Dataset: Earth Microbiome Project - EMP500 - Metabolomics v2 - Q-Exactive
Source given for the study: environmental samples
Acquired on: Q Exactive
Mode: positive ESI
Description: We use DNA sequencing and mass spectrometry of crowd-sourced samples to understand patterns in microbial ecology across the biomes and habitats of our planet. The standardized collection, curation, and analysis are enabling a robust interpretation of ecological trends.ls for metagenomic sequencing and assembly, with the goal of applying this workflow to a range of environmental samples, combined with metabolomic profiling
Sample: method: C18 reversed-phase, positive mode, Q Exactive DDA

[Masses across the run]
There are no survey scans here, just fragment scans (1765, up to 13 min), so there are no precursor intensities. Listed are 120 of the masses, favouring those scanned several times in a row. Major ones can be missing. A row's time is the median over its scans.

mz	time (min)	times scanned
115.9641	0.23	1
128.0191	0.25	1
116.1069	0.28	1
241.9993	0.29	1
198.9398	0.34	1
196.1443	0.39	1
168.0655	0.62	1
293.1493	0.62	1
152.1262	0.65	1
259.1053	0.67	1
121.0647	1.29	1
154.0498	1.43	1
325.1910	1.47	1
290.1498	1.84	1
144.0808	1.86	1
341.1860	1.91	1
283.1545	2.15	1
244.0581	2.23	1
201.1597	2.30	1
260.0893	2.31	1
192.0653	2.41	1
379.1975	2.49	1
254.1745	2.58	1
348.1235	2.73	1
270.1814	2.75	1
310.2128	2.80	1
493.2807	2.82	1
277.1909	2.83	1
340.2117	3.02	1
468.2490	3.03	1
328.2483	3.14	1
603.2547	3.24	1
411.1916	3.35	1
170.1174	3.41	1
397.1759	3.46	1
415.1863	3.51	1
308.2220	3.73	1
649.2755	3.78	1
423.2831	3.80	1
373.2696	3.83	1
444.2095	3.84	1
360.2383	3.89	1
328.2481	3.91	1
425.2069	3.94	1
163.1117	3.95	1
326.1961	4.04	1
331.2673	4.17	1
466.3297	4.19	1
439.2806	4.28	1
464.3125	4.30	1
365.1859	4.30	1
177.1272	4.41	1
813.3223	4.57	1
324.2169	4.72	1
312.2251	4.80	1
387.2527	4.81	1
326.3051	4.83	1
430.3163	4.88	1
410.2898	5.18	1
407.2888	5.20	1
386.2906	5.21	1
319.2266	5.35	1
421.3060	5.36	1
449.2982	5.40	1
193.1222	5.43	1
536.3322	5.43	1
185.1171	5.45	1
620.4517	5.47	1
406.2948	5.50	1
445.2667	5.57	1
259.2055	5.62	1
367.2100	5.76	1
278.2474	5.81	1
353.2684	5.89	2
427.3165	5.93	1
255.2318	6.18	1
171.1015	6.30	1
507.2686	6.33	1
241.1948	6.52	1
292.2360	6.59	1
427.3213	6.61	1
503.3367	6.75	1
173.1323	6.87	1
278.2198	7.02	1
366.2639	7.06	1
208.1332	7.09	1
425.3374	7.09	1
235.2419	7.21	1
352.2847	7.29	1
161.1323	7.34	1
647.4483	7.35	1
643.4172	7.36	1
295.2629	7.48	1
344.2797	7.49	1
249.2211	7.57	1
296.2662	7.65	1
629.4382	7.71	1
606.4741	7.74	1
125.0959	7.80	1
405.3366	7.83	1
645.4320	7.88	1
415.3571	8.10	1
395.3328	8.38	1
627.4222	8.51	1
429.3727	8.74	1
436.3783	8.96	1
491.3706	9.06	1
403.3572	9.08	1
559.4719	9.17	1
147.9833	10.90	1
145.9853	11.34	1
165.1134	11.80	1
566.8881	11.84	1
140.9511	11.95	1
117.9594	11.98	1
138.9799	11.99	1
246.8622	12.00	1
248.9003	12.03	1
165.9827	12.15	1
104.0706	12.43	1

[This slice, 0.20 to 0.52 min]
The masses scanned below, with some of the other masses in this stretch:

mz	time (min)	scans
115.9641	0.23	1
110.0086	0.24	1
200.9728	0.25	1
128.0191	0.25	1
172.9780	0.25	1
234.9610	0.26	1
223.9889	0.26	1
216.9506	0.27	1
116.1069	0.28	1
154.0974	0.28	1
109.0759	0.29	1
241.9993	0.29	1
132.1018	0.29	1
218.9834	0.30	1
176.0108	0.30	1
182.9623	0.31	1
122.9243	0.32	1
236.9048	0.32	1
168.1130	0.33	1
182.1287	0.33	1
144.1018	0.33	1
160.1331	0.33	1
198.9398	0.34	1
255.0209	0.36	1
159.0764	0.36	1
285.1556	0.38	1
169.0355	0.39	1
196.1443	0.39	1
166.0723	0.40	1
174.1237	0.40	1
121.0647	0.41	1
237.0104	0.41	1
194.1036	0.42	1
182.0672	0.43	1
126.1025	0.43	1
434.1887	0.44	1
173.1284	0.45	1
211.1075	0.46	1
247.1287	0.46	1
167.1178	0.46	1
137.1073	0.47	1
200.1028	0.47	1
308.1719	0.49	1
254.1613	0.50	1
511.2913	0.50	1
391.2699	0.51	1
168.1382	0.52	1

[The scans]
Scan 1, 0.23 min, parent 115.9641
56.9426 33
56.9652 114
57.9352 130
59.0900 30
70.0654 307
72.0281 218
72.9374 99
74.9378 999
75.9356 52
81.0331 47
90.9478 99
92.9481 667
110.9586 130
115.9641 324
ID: Likely nickel adduct ion: NiC2H4NO+.

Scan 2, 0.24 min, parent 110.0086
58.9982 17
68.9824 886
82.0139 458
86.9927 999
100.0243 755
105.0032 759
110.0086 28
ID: Likely magnesium adduct ion: MgC3H4NO2+.

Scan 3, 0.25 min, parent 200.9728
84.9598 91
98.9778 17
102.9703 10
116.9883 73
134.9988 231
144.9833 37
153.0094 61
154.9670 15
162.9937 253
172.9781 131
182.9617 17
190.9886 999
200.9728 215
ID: Likely calcium adduct ion: CaC8H3NO3+.

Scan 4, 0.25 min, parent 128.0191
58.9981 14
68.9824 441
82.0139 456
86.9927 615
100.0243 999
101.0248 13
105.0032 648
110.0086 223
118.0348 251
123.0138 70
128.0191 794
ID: Likely magnesium adduct ion: MgC3H6NO3+.

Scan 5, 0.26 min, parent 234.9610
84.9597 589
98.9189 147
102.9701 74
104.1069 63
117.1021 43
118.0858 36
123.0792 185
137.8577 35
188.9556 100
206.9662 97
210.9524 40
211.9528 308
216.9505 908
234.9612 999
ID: Likely inorganic or metal-containing ion.

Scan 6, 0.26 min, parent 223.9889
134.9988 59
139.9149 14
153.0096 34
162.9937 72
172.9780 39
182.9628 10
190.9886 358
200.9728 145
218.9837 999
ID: Likely metal adduct ion.

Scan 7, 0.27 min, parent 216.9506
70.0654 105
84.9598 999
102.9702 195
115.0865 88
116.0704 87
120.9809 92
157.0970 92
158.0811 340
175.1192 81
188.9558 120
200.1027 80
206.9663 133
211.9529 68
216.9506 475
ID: Likely inorganic or metal-containing ion. This scan alone may not settle the call.

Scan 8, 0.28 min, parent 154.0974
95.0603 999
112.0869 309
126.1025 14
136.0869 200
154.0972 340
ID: Likely N-Acetylhistamine, CC(=O)NCCc1c[nH]cn1 (C7H11N3O, [M+H]+).
Peaks:
  m/z 154.0972 C7H12N3O+ precursor
  m/z 136.0869 C7H10N3+ (H2O lost)
  m/z 112.0869 C5H10N3+ (C2H2O lost)
  m/z 95.0603 C5H7N2+ (piece *CCc1c[nH]cn1)
Chance of each structure for C7H11N3O [M+H]+:
  N-Acetylhistamine, CC(=O)NCCc1c[nH]cn1, p=0.88
  none of these, p=0.12

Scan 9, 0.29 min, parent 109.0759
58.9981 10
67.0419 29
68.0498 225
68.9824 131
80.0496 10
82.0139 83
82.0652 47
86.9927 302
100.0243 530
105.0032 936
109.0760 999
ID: Best ion formula, uncertain: C6H9N2+. Some main peaks are unassigned, so the spectrum may be mixed.

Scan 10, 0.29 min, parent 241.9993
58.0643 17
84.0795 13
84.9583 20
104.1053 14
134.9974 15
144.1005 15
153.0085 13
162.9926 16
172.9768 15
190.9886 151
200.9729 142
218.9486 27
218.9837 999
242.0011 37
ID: Likely inorganic or metal-containing ion.

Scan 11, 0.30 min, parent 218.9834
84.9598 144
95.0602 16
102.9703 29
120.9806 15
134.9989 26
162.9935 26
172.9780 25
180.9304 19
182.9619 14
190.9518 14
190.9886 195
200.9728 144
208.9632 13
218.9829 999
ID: Likely calcium adduct ion: CaC8H5NO4+.

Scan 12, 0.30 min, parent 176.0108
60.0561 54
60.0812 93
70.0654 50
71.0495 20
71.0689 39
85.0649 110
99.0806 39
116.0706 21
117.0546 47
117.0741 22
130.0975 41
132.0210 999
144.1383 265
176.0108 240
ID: C7H7KNO2+; most likely C7H7NO2 as [M+K]+. No structure assigned. This ion alone may not settle the call.
Peaks:
  m/z 176.0108 C7H7KNO2+ precursor
  m/z 132.0210 C6H7KN+ (CO2 lost)

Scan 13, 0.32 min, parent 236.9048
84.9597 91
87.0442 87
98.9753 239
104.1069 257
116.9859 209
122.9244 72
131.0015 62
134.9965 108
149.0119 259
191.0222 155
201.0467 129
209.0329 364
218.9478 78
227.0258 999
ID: No annotation.

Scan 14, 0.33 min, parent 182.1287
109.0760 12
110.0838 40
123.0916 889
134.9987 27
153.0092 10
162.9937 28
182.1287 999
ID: C9H16N3O+; most likely C9H15N3O as [M+H]+. No structure assigned.
Peaks:
  m/z 182.1287 C9H16N3O+ precursor
  m/z 123.0916 C7H11N2+ (C2H5NO lost)

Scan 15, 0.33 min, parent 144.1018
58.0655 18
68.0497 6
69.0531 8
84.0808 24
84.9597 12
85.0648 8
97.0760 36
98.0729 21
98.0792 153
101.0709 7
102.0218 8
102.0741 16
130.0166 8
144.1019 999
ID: Best ion formula, uncertain: C7H14NO2+.

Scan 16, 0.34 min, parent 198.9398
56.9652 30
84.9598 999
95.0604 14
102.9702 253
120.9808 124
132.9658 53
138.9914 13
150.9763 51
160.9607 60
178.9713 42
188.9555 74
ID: Likely inorganic or metal-containing ion.

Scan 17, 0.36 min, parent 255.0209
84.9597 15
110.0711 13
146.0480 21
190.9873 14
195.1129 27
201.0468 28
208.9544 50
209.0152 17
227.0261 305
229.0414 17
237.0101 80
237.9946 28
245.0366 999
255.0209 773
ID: Likely metal adduct ion.

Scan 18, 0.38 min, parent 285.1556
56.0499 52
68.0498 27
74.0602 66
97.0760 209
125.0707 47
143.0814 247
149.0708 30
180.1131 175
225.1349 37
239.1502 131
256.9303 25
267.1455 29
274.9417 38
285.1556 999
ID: The ion is C12H21N4O4+. Likely class: Carboxylic acids and derivatives.
Peaks:
  m/z 285.1556 C12H21N4O4+ precursor
  m/z 267.1455 C12H19N4O3+ (H2O lost)
  m/z 239.1502 C11H19N4O2+ (CH2O2 lost)
  m/z 225.1349 C10H17N4O2+ (C2H4O2 lost)
  m/z 180.1131 C9H14N3O+
  m/z 149.0708 C8H9N2O+
  m/z 143.0814 C6H11N2O2+
  m/z 125.0707 C6H9N2O+
  m/z 97.0760 C5H9N2+
  m/z 74.0602 C3H8NO+
  m/z 68.0498 C4H6N+
  m/z 56.0499 C3H6N+

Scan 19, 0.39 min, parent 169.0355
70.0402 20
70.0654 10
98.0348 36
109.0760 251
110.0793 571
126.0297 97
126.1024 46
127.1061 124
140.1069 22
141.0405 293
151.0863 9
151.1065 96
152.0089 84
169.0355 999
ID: The ion is C5H5N4O3+. This scan alone may not settle the call.

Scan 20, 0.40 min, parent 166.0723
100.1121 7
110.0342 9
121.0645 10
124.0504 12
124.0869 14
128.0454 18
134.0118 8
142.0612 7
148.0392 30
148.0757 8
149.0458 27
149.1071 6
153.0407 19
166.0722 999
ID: The ion is C6H8N5O+. This scan alone may not settle the call.

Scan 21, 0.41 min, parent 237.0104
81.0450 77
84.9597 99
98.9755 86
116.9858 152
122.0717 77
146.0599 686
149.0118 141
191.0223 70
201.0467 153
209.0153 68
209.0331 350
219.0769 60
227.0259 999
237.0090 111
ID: By mass alone: 81.0450 C4H5N2+.

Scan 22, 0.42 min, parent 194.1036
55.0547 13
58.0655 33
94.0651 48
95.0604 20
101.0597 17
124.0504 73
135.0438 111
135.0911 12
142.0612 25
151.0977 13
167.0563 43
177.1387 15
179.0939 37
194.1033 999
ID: C8H12N5O+; most likely C8H11N5O as [M+H]+. No structure assigned.

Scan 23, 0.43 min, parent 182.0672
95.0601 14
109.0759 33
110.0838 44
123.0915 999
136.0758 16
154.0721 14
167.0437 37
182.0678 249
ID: The ion is C6H8N5O2+. This scan alone may not settle the call.

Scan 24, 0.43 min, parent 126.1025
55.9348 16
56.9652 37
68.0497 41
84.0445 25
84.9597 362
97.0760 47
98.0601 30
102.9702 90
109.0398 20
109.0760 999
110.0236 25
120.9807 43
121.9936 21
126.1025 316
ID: The ion is C6H12N3+. Possibly formed in the source.
Peaks:
  m/z 126.1025 C6H12N3+ precursor
  m/z 109.0760 C6H9N2+ (NH3 lost)
  m/z 97.0760 C5H9N2+ (CH3N lost)
  m/z 68.0497 C4H6N+ (C2H6N2 lost)

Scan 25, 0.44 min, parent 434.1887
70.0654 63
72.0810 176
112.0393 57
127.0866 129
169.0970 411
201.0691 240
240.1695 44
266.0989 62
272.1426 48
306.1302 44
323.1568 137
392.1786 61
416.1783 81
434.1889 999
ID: C17H32N5O4S2+; most likely C17H31N5O4S2 as [M+H]+. No structure assigned. Likely class: Carboxylic acids and derivatives.
Peaks:
  m/z 434.1889 C17H32N5O4S2+ precursor
  m/z 416.1783 C17H30N5O3S2+ (H2O lost)
  m/z 392.1786 C15H30N5O3S2+ (C2H2O lost)
  m/z 323.1568 C12H27N4O2S2+
  m/z 306.1302 C12H24N3O2S2+
  m/z 272.1426 C12H22N3O2S+
  m/z 266.0989 C9H20N3O2S2+
  m/z 240.1695 C12H22N3O2+
  m/z 169.0970 C8H13N2O2+
  m/z 127.0866 C6H11N2O+
  m/z 112.0393 C5H6NO2+
  m/z 72.0810 C4H10N+
  m/z 70.0654 C4H8N+

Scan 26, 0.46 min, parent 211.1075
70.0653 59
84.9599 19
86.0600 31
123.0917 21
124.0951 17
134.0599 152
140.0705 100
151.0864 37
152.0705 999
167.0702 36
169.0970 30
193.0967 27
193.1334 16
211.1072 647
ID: Tentatively CC(=O)NCc1c(CO)cnc(C)c1O (C10H14N2O3, [M+H]+). Likely class: Pyridines and derivatives.
Peaks:
  m/z 211.1072 C10H15N2O3+ precursor
  m/z 152.0705 C8H10NO2+ (C2H5NO lost)
  m/z 140.0705 C7H10NO2+ (C3H5NO lost)
  m/z 134.0599 C8H8NO+ (C2H7NO2 lost)
  m/z 70.0653 C4H8N+
Chance of each structure for C10H14N2O3 [M+H]+:
  CC(=O)NCc1c(CO)cnc(C)c1O, p=0.63
  CC(=O)NCc1c(C)cc(C)n(O)c1=O, p=0.04
  CC(=O)OCc1cnc(C)c(O)c1CN, p=0.04
  none of these, p=0.29

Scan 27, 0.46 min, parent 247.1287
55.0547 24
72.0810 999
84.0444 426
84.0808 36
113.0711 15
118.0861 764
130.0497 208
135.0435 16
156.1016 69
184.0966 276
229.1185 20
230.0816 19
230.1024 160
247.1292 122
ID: Likely gamma-glutamylvaline, CC(C)C(NC(=O)CCC(N)C(=O)O)C(=O)O (C10H18N2O5, [M+H]+). Likely class: Carboxylic acids and derivatives.
Peaks:
  m/z 247.1292 C10H19N2O5+ precursor
  m/z 230.1024 C10H16NO5+ (NH3 lost)
  m/z 184.0966 C9H14NO3+ (CH5NO2 lost)
  m/z 156.1016 C8H14NO2+ (C2H5NO3 lost)
  m/z 130.0497 C5H8NO3+ (piece *C(=O)CCC(N)C(=O)O)
  m/z 118.0861 C5H12NO2+ (piece *NC(C(=O)O)C(C)C)
  m/z 84.0444 C4H6NO+
  m/z 72.0810 C4H10N+ valine immonium
Chance of each structure for C10H18N2O5 [M+H]+:
  gamma-glutamylvaline, CC(C)C(NC(=O)CCC(N)C(=O)O)C(=O)O, p=0.71
  2-amino-5-[[(1S)-1-carboxybutyl]amino]-5-oxopentanoic acid, CCCC(NC(=O)CCC(N)C(=O)O)C(=O)O, p=0.04
  none of these, p=0.25

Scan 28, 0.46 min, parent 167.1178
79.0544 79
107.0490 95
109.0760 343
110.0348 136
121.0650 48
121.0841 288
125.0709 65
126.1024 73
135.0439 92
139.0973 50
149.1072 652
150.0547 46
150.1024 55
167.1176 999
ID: C9H15N2O+; most likely C9H14N2O as [M+H]+. No structure assigned.
Peaks:
  m/z 167.1176 C9H15N2O+ precursor
  m/z 149.1072 C9H13N2+ (H2O lost)
  m/z 125.0709 C6H9N2O+ (C3H6 lost)
  m/z 121.0650 C8H9O+ (CH6N2 lost)
  m/z 109.0760 C6H9N2+ (C3H6O lost)
  m/z 107.0490 C7H7O+ (C2H8N2 lost)
  m/z 79.0544 C6H7+ (C3H8N2O lost)

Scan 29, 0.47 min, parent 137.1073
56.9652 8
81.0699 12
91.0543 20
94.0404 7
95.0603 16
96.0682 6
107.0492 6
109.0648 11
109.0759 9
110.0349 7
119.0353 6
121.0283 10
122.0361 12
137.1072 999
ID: C8H13N2+; most likely C8H12N2 as [M+H]+. No structure assigned.

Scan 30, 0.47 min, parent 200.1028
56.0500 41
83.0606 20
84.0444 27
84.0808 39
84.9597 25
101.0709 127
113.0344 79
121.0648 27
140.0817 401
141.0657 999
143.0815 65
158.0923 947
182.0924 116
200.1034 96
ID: C8H14N3O3+; most likely C8H13N3O3 as [M+H]+. No structure assigned.
Peaks:
  m/z 200.1034 C8H14N3O3+ precursor
  m/z 182.0924 C8H12N3O2+ (H2O lost)
  m/z 158.0923 C6H12N3O2+ (C2H2O lost)
  m/z 143.0815 C6H11N2O2+ (C2H3NO lost)
  m/z 141.0657 C6H9N2O2+ (C2H5NO lost)
  m/z 140.0817 C6H10N3O+ (C2H4O2 lost)
  m/z 113.0344 C4H5N2O2+ (C4H9NO lost)
  m/z 101.0709 C4H9N2O+ (C4H5NO2 lost)
  m/z 56.0500 C3H6N+

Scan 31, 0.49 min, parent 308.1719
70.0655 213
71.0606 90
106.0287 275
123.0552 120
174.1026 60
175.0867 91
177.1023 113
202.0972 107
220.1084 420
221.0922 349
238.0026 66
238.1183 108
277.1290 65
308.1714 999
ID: Best ion formula, uncertain: C14H22N5O3+.
Peaks:
  m/z 308.1714 C14H22N5O3+ precursor
  m/z 277.1290 C13H17N4O3+ (CH5N lost)
  m/z 238.1183 C11H16N3O3+ (C3H6N2 lost)
  m/z 221.0922 C11H13N2O3+ (C3H9N3 lost)
  m/z 220.1084 C11H14N3O2+ (C3H8N2O lost)
  m/z 202.0972 C11H12N3O+
  m/z 177.1023 C10H13N2O+
  m/z 175.0867 C10H11N2O+
  m/z 174.1026 C10H12N3+
  m/z 123.0552 C6H7N2O+
  m/z 106.0287 C6H4NO+
  m/z 71.0606 C3H7N2+
  m/z 70.0655 C4H8N+

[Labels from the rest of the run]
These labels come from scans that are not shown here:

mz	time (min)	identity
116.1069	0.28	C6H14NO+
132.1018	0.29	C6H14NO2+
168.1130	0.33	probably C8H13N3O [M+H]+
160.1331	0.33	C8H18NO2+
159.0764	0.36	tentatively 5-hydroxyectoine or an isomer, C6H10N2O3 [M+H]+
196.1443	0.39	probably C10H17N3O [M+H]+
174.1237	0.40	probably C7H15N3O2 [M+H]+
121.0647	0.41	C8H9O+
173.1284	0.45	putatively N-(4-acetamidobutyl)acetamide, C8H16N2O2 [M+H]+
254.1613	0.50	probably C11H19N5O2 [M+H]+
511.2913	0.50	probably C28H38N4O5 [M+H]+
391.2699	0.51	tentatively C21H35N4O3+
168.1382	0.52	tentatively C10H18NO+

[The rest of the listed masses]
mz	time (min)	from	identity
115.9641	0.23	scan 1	probably a nickel adduct ion
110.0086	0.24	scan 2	probably a magnesium adduct ion
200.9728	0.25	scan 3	probably a calcium adduct ion
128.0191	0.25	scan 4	probably a magnesium adduct ion
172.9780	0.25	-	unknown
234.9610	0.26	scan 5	probably an inorganic or metal-containing ion
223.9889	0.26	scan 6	probably a metal adduct ion
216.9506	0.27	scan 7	probably an inorganic or metal-containing ion
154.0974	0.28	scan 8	likely N-Acetylhistamine, C7H11N3O [M+H]+
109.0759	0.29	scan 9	tentatively C6H9N2+ (the spectrum may be mixed)
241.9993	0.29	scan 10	probably an inorganic or metal-containing ion
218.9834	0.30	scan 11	probably a calcium adduct ion
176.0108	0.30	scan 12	probably C7H7NO2 [M+K]+
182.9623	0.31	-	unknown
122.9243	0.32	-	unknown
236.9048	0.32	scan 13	unknown
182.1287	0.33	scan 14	probably C9H15N3O [M+H]+
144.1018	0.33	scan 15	tentatively C7H14NO2+
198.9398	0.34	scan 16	probably an inorganic or metal-containing ion
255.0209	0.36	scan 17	probably a metal adduct ion
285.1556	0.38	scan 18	C12H21N4O4+
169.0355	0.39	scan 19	probably C5H5N4O3+
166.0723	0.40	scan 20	probably C6H8N5O+
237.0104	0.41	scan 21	unknown
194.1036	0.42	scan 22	probably C8H11N5O [M+H]+
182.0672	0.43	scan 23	probably C6H8N5O2+
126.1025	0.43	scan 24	probably C6H12N3+
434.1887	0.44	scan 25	probably C17H31N5O4S2 [M+H]+
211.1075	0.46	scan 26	tentatively CC(=O)NCc1c(CO)cnc(C)c1O, C10H14N2O3 [M+H]+
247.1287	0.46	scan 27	likely gamma-glutamylvaline, C10H18N2O5 [M+H]+
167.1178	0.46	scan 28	probably C9H14N2O [M+H]+
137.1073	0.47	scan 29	probably C8H12N2 [M+H]+
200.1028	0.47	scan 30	probably C8H13N3O3 [M+H]+
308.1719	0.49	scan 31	tentatively C14H22N5O3+